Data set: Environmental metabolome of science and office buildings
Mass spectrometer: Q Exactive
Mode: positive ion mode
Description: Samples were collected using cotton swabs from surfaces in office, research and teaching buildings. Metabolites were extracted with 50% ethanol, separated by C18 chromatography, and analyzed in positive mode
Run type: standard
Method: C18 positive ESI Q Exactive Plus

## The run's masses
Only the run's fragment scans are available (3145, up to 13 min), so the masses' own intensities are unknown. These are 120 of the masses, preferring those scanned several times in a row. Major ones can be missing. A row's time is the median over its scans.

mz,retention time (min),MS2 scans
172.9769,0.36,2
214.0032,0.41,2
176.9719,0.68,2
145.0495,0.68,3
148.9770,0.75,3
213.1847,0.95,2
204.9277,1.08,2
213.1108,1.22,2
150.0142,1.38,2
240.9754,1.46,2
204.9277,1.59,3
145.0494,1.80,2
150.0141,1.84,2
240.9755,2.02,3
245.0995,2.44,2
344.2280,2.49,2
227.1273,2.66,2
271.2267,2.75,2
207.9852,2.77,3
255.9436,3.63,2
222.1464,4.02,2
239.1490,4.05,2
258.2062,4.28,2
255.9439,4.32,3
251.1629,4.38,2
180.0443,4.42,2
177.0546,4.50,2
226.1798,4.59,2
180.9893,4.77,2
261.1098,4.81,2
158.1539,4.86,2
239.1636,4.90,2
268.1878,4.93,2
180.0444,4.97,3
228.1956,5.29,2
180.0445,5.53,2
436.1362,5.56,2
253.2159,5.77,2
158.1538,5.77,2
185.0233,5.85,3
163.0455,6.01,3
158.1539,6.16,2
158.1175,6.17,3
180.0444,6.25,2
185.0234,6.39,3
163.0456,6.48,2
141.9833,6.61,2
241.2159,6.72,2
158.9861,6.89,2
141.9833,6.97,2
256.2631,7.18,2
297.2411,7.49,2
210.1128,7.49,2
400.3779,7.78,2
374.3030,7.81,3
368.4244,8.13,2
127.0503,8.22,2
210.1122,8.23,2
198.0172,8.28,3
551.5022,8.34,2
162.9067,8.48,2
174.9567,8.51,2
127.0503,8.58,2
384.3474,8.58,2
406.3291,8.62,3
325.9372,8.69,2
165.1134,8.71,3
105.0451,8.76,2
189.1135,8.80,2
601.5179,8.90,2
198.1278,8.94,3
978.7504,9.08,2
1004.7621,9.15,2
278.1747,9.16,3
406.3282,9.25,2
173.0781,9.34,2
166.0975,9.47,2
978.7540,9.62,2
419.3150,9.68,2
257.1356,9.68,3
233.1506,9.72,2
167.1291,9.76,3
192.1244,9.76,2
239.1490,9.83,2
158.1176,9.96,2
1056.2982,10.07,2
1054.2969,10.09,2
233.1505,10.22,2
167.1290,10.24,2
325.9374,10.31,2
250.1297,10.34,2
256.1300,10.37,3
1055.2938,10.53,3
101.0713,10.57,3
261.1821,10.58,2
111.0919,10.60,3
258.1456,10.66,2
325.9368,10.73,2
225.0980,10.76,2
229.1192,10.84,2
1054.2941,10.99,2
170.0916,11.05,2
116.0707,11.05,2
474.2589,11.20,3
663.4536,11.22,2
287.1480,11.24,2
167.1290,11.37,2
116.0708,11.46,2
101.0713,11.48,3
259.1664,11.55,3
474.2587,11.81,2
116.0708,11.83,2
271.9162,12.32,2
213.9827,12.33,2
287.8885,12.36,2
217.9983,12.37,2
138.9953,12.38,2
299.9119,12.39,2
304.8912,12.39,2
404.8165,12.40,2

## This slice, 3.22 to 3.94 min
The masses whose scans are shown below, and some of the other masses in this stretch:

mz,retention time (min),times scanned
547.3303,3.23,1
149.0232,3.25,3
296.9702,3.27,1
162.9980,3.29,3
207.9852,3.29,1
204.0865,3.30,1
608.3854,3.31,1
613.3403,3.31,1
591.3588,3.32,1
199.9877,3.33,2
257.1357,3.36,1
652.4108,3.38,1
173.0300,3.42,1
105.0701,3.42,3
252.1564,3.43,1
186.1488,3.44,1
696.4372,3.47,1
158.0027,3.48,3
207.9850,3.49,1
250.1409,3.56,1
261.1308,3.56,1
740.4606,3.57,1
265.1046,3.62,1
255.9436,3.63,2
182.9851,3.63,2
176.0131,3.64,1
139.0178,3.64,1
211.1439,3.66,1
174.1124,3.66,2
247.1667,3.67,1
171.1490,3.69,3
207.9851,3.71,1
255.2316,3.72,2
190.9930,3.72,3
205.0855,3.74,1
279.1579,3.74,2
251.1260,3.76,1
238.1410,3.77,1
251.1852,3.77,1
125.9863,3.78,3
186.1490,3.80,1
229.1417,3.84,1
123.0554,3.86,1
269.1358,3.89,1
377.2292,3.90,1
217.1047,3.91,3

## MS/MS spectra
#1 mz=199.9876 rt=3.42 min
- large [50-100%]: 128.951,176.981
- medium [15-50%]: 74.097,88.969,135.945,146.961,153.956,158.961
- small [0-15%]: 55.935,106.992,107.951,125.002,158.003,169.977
Likely inorganic or metal-containing ion.

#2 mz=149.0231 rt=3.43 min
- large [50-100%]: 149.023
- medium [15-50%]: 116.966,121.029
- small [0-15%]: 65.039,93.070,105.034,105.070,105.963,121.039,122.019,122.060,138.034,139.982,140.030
Ion formula C8H5O3+; adduct and structure open.

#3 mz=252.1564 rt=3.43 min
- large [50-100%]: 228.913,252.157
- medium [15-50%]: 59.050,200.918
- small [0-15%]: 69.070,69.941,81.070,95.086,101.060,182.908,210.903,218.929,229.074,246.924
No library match. Formula: undetermined. Fragments with one fitting formula: 101.060 C5H9O2+, 95.086 C7H11+, 81.070 C6H9+, 69.070 C5H9+.

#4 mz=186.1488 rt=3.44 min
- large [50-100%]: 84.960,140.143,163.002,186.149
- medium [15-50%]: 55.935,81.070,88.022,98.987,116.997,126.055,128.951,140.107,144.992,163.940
Ion C10H20NO2+, likely [M+H]+ of C10H19NO2; structure open. Some main peaks are unassigned, so the spectrum may be mixed.

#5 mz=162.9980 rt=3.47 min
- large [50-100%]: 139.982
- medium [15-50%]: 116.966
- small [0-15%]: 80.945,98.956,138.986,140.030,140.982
Likely inorganic or metal-containing ion.

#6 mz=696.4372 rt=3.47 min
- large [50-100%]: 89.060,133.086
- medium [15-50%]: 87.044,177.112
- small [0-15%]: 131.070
[M+NH4]+ of C30H62O16, probably HO-PEG15-OH, OCCOCCOCCOCCOCCOCCOCCOCCOCCOCCOCCOCCOCCOCCOCCO. Likely class: Organooxygen compounds.
Assigned peaks:
- m/z 177.112 C8H17O4+ from *CCOCCOCCOCCO
- m/z 133.086 C6H13O3+ from *CCOCCOCCO
- m/z 131.070 C6H11O3+
- m/z 89.060 C4H9O2+ from *CCOCCO
- m/z 87.044 C4H7O2+
Chance of each structure for C30H62O16 [M+NH4]+:
- HO-PEG15-OH, OCCOCCOCCOCCOCCOCCOCCOCCOCCOCCOCCOCCOCCOCCOCCO (89%)
- other (11%)

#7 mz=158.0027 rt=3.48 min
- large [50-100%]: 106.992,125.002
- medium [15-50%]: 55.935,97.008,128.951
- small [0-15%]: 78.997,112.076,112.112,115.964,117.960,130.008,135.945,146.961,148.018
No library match. Formula: undetermined.

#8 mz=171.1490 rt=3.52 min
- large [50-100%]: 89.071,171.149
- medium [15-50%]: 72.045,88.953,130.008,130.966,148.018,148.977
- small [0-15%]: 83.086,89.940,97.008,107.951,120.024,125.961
Tentatively 3-Cyclohexyl-1,1-dimethylurea, CN(C)C(=O)NC1CCCCC1 (C9H18N2O, [M+H]+).

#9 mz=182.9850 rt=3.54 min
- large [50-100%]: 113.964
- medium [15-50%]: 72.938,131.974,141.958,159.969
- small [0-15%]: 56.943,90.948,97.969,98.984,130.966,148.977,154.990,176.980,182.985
Likely inorganic or metal-containing ion.

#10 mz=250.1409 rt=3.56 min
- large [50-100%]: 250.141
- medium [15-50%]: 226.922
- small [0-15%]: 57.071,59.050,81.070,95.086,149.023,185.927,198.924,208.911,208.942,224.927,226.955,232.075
Tentative composition C12H21NNaO3+. Another ion of the same compound would help confirm this.

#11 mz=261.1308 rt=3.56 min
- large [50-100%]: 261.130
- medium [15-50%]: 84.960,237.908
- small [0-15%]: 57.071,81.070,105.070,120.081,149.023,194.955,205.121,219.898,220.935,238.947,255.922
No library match. Formula: undetermined. Fragments with one fitting formula: 120.081 C8H10N+, 105.070 C8H9+, 81.070 C6H9+.

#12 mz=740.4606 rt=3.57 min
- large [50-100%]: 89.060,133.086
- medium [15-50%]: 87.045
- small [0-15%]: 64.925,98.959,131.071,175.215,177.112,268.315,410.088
[M+NH4]+ of C32H66O17, probably HO-PEG16-OH, OCCOCCOCCOCCOCCOCCOCCOCCOCCOCCOCCOCCOCCOCCOCCOCCO. Likely class: Organooxygen compounds.
Assigned peaks:
- m/z 177.112 C8H17O4+ from *CCOCCOCCOCCO
- m/z 133.086 C6H13O3+ from *CCOCCOCCO
- m/z 131.071 C6H11O3+
- m/z 89.060 C4H9O2+ from *CCOCCO
- m/z 87.045 C4H7O2+
Chance of each structure for C32H66O17 [M+NH4]+:
- HO-PEG16-OH, OCCOCCOCCOCCOCCOCCOCCOCCOCCOCCOCCOCCOCCOCCOCCOCCO (83%)
- other (17%)

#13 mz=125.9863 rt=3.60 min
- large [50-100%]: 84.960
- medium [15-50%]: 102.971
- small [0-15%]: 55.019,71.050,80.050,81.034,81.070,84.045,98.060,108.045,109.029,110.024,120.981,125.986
Likely calcium adduct ion: CaC3H4NO2+.

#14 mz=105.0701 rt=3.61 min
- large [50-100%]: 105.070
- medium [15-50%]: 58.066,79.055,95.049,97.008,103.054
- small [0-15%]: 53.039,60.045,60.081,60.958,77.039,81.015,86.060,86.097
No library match. Formula: undetermined. Precursor loses C2H4 to 77.039. Fragments with one fitting formula: 103.054 C8H7+, 79.055 C6H7+, 77.039 C6H5+.

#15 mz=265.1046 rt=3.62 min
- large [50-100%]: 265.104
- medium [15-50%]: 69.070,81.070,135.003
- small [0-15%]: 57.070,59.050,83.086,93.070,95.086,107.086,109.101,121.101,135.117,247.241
Tentative composition C12H18NaO5+. Another ion of the same compound would help confirm this.
Assigned peaks:
- m/z 265.104 C12H18NaO5+ (precursor)
- m/z 135.117 C10H15+
- m/z 121.101 C9H13+
- m/z 109.101 C8H13+
- m/z 107.086 C8H11+
- m/z 95.086 C7H11+
- m/z 93.070 C7H9+
- m/z 83.086 C6H11+
- m/z 81.070 C6H9+
- m/z 69.070 C5H9+
- m/z 59.050 C3H7O+
- m/z 57.070 C4H9+

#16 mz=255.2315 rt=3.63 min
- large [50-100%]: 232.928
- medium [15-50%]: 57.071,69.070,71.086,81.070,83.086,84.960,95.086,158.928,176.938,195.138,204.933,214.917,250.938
Ion formula C16H31O2+; adduct and structure open. Some main peaks are unassigned, so the spectrum may be mixed.

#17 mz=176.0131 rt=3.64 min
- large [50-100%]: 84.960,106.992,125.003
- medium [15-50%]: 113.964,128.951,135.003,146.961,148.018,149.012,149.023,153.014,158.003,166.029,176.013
Likely calcium adduct ion: CaC6H6N3O+. A better scan would help confirm this.

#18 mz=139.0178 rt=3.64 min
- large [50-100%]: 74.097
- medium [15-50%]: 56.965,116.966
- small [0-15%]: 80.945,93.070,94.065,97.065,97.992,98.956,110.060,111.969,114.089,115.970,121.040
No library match. Formula: undetermined.

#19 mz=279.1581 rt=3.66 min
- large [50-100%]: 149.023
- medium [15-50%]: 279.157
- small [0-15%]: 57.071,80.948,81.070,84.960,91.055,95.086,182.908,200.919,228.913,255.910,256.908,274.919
Ion C16H23O4+, likely [M+H]+ of C16H22O4; structure open. Likely class: Benzene and substituted derivatives.
Assigned peaks:
- m/z 279.157 C16H23O4+ (precursor)
- m/z 149.023 C8H5O3+
- m/z 95.086 C7H11+
- m/z 91.055 C7H7+
- m/z 81.070 C6H9+
- m/z 57.071 C4H9+
Chance of each structure for C16H22O4 [M+H]+:
- Dibutyl phthalate, CCCCOC(=O)c1ccccc1C(=O)OCCCC (13%)
- Diisobutyl phthalate, CC(C)COC(=O)c1ccccc1C(=O)OCC(C)C (5%)
- O=C1CCC2(CC1)OOC1(O2)C2CC3CC(C2)CC1C3 (4%)
- MEHP, CCCCC(CC)COC(=O)c1ccccc1C(=O)O (3%)
- other (75%)

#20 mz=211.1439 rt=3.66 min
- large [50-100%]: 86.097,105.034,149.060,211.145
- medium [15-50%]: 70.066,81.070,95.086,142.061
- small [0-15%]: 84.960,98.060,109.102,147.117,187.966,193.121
Tentative composition C11H19N2O2+.
Assigned peaks:
- m/z 211.145 C11H19N2O2+ (precursor)
- m/z 109.102 C8H13+
- m/z 105.034 C7H5O+
- m/z 98.060 C5H8NO+
- m/z 95.086 C7H11+
- m/z 86.097 C5H12N+
- m/z 81.070 C6H9+
- m/z 70.066 C4H8N+

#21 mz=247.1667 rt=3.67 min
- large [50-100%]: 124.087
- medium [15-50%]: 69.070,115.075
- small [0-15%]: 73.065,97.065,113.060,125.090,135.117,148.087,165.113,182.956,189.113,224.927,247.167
Ion formula C12H19N6+; adduct and structure open. A better scan would help confirm this.
Assigned peaks:
- m/z 247.167 C12H19N6+ (precursor)
- m/z 124.087 C6H10N3+
- m/z 69.070 C5H9+

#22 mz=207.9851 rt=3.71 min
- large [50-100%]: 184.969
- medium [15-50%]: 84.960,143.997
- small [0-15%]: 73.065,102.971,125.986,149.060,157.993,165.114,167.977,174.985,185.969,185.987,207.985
Likely calcium adduct ion: CaC6H6N3OS+.

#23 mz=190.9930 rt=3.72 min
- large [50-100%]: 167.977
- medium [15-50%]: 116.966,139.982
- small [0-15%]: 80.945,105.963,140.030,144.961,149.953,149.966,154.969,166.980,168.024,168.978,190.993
Likely inorganic or metal-containing ion.

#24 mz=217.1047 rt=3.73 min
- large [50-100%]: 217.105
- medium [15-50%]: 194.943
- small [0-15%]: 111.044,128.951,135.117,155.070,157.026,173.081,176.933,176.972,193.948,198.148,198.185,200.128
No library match. Formula: undetermined.

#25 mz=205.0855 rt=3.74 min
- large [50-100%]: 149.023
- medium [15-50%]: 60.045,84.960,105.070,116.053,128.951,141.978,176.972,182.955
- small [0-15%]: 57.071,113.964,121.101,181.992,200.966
Ion formula C12H13O3+; adduct and structure open. May be an in-source fragment.

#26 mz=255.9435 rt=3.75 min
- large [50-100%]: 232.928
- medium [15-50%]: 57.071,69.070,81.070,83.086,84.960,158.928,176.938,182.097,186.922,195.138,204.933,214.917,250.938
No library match. Formula: undetermined.

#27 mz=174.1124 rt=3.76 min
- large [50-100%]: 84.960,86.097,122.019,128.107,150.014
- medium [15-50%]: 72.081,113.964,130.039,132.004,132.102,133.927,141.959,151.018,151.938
Ion C8H16NO3+, likely [M+H]+ of C8H15NO3; structure open.

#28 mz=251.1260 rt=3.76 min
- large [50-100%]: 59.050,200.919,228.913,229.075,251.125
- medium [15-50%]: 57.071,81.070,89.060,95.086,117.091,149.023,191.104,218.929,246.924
Tentative composition C12H20NaO4+. Another ion of the same compound would help confirm this.

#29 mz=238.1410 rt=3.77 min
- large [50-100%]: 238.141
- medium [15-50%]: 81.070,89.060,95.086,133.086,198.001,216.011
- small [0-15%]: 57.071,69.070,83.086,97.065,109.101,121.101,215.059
Ion formula C11H21NNaO3+; adduct and structure open. Another ion of the same compound would help confirm this.
Assigned peaks:
- m/z 238.141 C11H21NNaO3+ (precursor)
- m/z 121.101 C9H13+
- m/z 109.101 C8H13+
- m/z 97.065 C6H9O+
- m/z 95.086 C7H11+
- m/z 83.086 C6H11+
- m/z 81.070 C6H9+
- m/z 69.070 C5H9+
- m/z 57.071 C4H9+

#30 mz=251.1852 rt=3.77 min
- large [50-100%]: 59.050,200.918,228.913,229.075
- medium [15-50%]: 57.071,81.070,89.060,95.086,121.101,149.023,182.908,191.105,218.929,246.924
Ion C12H27O5+, likely [M+H]+ of C12H26O5; structure open.

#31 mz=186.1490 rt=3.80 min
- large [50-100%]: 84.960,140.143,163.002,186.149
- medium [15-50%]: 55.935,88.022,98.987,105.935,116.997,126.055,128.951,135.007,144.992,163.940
Ion C10H20NO2+, likely [M+H]+ of C10H19NO2; structure open. Some main peaks are unassigned, so the spectrum may be mixed.

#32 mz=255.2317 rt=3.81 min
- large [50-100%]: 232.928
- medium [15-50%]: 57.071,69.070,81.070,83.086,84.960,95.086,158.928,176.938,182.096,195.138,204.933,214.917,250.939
Ion formula C16H31O2+; adduct and structure open. Some main peaks are unassigned, so the spectrum may be mixed.

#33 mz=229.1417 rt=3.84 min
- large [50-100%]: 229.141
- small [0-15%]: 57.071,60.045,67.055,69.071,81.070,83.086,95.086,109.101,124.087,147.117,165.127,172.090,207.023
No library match. Formula: undetermined. Precursor loses CH2O2 + H2O to 165.127. Fragments with one fitting formula: 165.127 C11H17O+, 124.087 C6H10N3+, 109.101 C8H13+.

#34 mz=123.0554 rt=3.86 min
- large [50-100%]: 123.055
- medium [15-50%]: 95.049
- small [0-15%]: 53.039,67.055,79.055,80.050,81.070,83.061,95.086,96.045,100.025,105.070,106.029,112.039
Ion formula C6H7N2O+; adduct and structure open. Likely class: Pyridines and derivatives.
Assigned peaks:
- m/z 123.055 C6H7N2O+ (precursor)
- m/z 106.029 C6H4NO+ (loss of NH3)
- m/z 96.045 C5H6NO+ (loss of HCN)
- m/z 80.050 C5H6N+ (loss of HNCO)
- m/z 67.055 C5H7+ (loss of CN2O)
- m/z 53.039 C4H5+ (loss of C2H2N2O)

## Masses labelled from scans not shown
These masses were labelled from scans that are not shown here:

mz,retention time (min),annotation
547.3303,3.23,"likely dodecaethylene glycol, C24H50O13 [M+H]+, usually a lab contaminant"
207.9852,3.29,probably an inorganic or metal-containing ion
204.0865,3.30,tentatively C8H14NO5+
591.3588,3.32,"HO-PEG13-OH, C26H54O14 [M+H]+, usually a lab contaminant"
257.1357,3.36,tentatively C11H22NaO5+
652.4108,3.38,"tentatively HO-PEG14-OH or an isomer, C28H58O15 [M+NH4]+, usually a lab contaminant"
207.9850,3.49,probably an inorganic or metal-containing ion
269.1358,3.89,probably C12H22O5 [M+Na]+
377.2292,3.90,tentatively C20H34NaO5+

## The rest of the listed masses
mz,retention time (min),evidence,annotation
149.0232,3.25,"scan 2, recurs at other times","probably C8H5O3+ (perhaps background, or a peak's tail)"
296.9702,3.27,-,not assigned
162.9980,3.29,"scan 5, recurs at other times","probably an inorganic or metal-containing ion (perhaps background, or a peak's tail)"
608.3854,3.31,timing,"probably [M+NH4]+ of the molecule that gives 591.3588 (HO-PEG13-OH), usually a lab contaminant"
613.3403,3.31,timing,"probably [M+Na]+ of the molecule that gives 591.3588 (HO-PEG13-OH), usually a lab contaminant"
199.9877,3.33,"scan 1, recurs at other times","probably an inorganic or metal-containing ion (perhaps background, or a peak's tail)"
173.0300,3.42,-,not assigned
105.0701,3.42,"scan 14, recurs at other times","not assigned (perhaps background, or a peak's tail)"
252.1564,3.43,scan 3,not assigned
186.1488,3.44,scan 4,probably C10H19NO2 [M+H]+ (the spectrum may be mixed)
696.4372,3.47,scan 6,"likely HO-PEG15-OH, C30H62O16 [M+NH4]+, usually a lab contaminant"
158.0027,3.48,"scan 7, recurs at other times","not assigned (perhaps background, or a peak's tail)"
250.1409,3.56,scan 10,tentatively C12H21NNaO3+
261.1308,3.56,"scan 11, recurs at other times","not assigned (perhaps background, or a peak's tail)"
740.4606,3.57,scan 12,"likely HO-PEG16-OH, C32H66O17 [M+NH4]+, usually a lab contaminant"
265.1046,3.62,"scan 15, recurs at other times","tentatively C12H18NaO5+ (perhaps background, or a peak's tail)"
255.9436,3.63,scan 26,not assigned
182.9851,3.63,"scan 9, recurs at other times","probably an inorganic or metal-containing ion (perhaps background, or a peak's tail)"
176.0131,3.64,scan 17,probably a calcium adduct ion
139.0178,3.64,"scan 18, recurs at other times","not assigned (perhaps background, or a peak's tail)"
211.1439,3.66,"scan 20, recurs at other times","tentatively C11H19N2O2+ (perhaps background, or a peak's tail)"
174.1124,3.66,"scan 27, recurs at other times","probably C8H15NO3 [M+H]+ (perhaps background, or a peak's tail)"
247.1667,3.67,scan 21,probably C12H19N6+
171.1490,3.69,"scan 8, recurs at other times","tentatively 3-Cyclohexyl-1,1-dimethylurea, C9H18N2O [M+H]+ (perhaps background, or a peak's tail)"
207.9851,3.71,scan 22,probably a calcium adduct ion
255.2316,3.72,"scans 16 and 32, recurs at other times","probably C16H31O2+ (the spectrum may be mixed) (perhaps background, or a peak's tail)"
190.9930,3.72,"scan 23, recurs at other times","probably an inorganic or metal-containing ion (perhaps background, or a peak's tail)"
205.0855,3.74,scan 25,probably C12H13O3+
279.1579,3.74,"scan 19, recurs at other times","probably C16H22O4 [M+H]+ (perhaps background, or a peak's tail)"
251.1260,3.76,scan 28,tentatively C12H20NaO4+
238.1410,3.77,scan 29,probably C11H21NNaO3+
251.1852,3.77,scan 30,probably C12H26O5 [M+H]+
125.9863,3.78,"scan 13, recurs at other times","probably a calcium adduct ion (perhaps background, or a peak's tail)"
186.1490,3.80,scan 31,probably C10H19NO2 [M+H]+ (the spectrum may be mixed)
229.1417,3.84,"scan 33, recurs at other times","not assigned (perhaps background, or a peak's tail)"
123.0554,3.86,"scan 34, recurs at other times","C6H7N2O+ (perhaps background, or a peak's tail)"
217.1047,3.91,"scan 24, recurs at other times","not assigned (perhaps background, or a peak's tail)"

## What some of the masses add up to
- At 3.32 min, 3 masses probably come from one molecule, HO-PEG13-OH (C26H54O14), usually a lab contaminant: 591.3588 [M+H]+, 613.3403 [M+Na]+ and 608.3854 [M+NH4]+.